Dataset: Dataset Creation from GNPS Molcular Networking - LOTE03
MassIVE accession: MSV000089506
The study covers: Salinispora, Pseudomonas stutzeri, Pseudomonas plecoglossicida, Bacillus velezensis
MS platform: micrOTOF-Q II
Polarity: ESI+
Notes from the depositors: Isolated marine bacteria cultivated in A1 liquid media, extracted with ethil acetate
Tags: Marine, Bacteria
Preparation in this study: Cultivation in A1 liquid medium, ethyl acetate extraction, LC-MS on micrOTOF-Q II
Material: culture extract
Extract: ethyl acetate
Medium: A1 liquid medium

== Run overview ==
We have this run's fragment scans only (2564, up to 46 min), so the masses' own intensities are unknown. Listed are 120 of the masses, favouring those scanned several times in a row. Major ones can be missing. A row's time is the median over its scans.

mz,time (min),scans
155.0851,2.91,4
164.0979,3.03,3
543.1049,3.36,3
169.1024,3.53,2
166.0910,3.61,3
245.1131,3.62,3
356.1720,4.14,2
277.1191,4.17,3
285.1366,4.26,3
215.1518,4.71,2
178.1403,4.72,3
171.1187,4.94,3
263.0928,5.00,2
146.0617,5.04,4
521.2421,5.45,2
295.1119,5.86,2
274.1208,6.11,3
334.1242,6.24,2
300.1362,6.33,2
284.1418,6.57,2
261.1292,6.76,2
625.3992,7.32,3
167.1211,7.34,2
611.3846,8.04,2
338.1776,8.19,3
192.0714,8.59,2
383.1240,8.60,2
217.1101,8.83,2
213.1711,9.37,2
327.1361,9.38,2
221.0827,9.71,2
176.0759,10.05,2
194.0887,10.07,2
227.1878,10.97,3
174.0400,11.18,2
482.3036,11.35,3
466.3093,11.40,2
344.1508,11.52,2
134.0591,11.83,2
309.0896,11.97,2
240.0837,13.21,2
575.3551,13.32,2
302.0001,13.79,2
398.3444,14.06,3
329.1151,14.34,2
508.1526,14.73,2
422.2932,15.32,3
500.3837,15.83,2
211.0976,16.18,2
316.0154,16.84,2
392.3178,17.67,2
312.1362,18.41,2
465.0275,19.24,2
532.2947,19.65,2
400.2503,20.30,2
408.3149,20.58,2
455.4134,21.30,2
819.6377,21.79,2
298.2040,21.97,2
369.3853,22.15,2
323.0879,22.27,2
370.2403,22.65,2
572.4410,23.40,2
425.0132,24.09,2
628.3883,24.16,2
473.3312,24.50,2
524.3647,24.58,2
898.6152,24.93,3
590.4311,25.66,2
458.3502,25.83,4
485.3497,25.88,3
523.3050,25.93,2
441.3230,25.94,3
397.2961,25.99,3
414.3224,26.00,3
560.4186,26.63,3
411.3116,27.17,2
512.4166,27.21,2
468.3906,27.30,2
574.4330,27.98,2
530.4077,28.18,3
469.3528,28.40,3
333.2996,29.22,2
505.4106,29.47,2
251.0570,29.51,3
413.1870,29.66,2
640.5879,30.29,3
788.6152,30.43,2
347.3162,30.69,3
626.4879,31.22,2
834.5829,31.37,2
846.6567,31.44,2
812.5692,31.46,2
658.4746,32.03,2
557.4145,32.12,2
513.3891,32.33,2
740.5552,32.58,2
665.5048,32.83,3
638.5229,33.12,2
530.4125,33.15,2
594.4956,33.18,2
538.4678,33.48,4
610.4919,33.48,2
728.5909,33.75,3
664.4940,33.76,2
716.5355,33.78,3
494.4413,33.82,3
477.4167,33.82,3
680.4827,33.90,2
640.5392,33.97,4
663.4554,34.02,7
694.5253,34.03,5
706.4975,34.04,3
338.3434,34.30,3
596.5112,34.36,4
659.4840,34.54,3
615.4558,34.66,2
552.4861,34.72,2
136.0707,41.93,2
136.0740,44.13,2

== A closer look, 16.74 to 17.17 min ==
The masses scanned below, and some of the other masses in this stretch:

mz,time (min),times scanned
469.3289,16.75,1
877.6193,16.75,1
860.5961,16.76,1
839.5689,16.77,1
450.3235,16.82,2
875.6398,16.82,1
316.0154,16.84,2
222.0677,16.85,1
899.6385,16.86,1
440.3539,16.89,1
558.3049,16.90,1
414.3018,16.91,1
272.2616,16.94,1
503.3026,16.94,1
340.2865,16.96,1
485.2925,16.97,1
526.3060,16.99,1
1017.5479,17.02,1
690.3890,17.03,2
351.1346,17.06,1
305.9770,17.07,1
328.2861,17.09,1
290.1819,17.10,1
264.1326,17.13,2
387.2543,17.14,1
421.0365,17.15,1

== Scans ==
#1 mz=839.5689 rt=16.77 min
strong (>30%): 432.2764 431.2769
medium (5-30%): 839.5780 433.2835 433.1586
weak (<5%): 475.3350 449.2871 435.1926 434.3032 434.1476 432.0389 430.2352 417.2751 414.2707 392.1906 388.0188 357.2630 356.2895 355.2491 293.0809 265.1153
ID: The ion is C48H80NaO10+. (p = 0.99)

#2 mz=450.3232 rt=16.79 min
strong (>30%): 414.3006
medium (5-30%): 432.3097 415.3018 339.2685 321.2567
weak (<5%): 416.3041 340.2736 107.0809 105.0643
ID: The ion is C26H44NO5+. (p = 1.00).
Annotated peaks:
- 321.2567 C24H33+
- 339.2685 C24H35O+
- 414.3006 C26H40NO3+ (loss of 2 H2O)
- 432.3097 C26H42NO4+ (loss of H2O)

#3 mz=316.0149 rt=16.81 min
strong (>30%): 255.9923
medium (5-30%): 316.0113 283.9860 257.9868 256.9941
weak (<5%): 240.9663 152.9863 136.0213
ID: Tentative composition C12H14NO3S3+. (p = 0.59).
Annotated peaks:
- 255.9923 C10H10NOS3+ (loss of C2H4O2)
- 283.9860 C11H10NO2S3+ (loss of CH4O)
- 316.0113 C12H14NO3S3+ (precursor)

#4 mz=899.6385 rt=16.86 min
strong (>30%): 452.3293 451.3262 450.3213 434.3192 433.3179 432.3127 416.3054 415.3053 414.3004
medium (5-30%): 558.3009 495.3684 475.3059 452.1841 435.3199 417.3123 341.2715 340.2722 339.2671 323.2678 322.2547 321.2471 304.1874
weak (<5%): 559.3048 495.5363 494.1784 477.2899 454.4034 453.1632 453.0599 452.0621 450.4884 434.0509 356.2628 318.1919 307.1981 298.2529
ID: The ion is C52H87N2O10+. (p = 1.00). Class: Steroids and steroid derivatives.
Annotated peaks:
- 322.2547 C23H32N+
- 323.2678 C19H35N2O2+
- 414.3004 C26H40NO3+
- 415.3053 C23H43O6+
- 432.3127 C26H42NO4+
- 450.3213 C26H44NO5+
- 451.3262 C23H47O8+
- 452.1841 C29H26NO4+
- 452.3293 C33H42N+
- 559.3048 C30H43N2O8+

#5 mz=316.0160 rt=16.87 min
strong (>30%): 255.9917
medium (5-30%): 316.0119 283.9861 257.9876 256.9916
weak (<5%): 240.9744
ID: Tentative composition C12H14NO3S3+. (p = 0.59).
Annotated peaks:
- 255.9917 C10H10NOS3+ (loss of C2H4O2)
- 283.9861 C11H10NO2S3+ (loss of CH4O)
- 316.0119 C12H14NO3S3+ (precursor)

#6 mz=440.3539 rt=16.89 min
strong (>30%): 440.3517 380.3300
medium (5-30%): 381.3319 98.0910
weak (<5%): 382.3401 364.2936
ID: Likely formula C29H45NO2 ([M+H]+, ion C29H46NO2+). (p = 0.98).
Structure candidates for C29H45NO2 [M+H]+, most likely first:
- CC(=O)OC1CCC2(C)C(=CCC3C2CCC2(C)C3CC3C2C(C)C2CCC(C)CN23)C1 (10%)
- CC(=O)OC1CC2C3CC=C4CC=CCC4(C)C3CCC2(C)C1C(C)C1CCC(C)CN1 (in silico) (3%)
- none of these (87%)
Annotated peaks:
- 380.3300 C27H42N+ (loss of C2H4O2)
- 440.3517 C29H46NO2+ (precursor)

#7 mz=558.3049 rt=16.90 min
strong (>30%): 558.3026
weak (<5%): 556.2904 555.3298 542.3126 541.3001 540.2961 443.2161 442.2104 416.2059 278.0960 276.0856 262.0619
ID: Neutral losses: H2O to 540.2961. Candidate ion formulas, none certain: C29H45NNaO8+ 0.74; C26H44N3O10+ 0.14. The first would be C29H45NO8 as [M+Na]+. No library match.

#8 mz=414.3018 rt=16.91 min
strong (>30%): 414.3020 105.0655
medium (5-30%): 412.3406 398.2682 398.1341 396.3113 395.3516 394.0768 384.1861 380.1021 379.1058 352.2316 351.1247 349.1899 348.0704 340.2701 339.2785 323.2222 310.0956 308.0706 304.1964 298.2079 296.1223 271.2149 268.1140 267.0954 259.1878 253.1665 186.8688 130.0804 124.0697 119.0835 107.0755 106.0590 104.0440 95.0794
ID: Tentative composition C26H40NO3+. A better scan would help confirm this. Some main peaks are unassigned, so the spectrum may be mixed.

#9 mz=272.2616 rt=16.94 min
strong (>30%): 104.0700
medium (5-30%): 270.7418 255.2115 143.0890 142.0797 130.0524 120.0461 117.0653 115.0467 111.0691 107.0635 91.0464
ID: Candidate ion formulas, none certain: C16H34NO2+ 0.18. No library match.

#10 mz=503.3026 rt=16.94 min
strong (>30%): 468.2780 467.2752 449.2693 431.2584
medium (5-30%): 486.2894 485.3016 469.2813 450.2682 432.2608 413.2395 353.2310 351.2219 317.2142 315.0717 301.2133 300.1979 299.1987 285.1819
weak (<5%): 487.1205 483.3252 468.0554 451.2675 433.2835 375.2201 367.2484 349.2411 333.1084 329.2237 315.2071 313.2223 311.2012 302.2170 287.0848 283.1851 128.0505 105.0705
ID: Tentative composition C29H43O7+. (p = 0.79).
Annotated peaks:
- 105.0705 C8H9+
- 299.1987 C20H27O2+
- 311.2012 C21H27O2+ (loss of C8H16O5)
- 317.2142 C20H29O3+ (loss of C9H14O4)
- 353.2310 C20H33O5+ (loss of C9H10O2)
- 375.2201 C22H31O5+ (loss of C7H12O2)
- 431.2584 C29H35O3+
- 449.2693 C29H37O4+ (loss of 3 H2O)
- 451.2675 C25H39O7+ (loss of C4H4)
- 467.2752 C29H39O5+ (loss of 2 H2O)

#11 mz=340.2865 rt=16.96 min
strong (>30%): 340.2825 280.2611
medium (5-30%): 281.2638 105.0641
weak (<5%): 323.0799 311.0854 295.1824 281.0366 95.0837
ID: Candidate ion formulas, none certain: C20H38NO3+ 0.13. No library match.

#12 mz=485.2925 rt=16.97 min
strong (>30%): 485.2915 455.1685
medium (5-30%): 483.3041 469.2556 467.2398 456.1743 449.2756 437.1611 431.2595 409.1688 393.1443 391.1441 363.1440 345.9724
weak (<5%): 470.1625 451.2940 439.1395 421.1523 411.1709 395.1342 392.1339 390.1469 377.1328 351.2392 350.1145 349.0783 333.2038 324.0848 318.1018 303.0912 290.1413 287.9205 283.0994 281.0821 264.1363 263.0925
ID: Tentative composition C29H41O6+. This ion alone may not settle the call. Some main peaks are unassigned, so the spectrum may be mixed.

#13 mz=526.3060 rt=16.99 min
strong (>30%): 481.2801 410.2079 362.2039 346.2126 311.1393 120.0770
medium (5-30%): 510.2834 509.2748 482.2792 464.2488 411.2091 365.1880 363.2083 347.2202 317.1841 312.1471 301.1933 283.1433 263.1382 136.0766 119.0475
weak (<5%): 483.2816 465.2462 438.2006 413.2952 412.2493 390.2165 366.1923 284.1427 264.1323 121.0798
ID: Neutral losses: NH3 to 509.2748, CH3NO to 481.2801. Formula: undetermined. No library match.

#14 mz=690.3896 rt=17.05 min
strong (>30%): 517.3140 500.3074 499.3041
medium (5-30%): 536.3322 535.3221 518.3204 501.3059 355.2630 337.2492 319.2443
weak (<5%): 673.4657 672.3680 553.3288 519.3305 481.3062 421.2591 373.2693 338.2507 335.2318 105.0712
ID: Candidate ion formulas, none certain: C37H56NO11+ 0.13. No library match.

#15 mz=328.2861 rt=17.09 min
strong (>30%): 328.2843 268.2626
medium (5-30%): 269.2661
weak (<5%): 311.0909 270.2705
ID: Neutral losses: C2H4O2 to 268.2626. Candidate ion formulas, none certain: C19H38NO3+ 0.52. The first would be C19H37NO3 as [M+H]+. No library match.

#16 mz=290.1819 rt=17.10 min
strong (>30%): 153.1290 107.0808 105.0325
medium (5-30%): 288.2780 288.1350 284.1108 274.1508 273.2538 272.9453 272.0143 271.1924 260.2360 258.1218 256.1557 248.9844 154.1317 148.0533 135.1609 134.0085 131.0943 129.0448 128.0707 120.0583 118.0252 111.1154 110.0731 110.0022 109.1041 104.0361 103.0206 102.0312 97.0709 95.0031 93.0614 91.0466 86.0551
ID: Low-mass fragments fit 153.1290 C10H17O+, 111.1154 C8H15+. Formula: undetermined. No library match.

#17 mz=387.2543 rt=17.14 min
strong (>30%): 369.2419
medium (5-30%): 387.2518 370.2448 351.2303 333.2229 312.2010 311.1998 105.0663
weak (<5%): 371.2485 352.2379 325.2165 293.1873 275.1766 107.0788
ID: The ion is C24H35O4+. A better scan would help confirm this. (p = 0.94).
Annotated peaks:
- 311.1998 C21H27O2+ (loss of C3H8O2)
- 333.2229 C24H29O+ (loss of 3 H2O)
- 351.2303 C24H31O2+ (loss of 2 H2O)
- 369.2419 C24H33O3+ (loss of H2O)
- 387.2518 C24H35O4+ (precursor)

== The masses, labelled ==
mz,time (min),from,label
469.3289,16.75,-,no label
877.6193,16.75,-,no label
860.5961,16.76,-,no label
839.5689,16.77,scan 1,C48H80NaO10+
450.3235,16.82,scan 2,C26H44NO5+
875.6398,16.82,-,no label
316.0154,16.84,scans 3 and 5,tentatively C12H14NO3S3+
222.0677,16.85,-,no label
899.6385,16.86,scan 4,C52H87N2O10+
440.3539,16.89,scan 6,probably C29H45NO2 [M+H]+
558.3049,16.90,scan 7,no label
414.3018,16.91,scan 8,tentatively C26H40NO3+ (the spectrum may be mixed)
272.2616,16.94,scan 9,no label
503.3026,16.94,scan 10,tentatively C29H43O7+
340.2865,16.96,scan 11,no label
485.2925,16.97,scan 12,tentatively C29H41O6+ (the spectrum may be mixed)
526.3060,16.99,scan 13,no label
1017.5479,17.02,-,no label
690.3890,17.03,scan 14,no label
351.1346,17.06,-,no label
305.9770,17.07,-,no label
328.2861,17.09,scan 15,no label
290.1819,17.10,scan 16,no label
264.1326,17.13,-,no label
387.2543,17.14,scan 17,probably C24H35O4+
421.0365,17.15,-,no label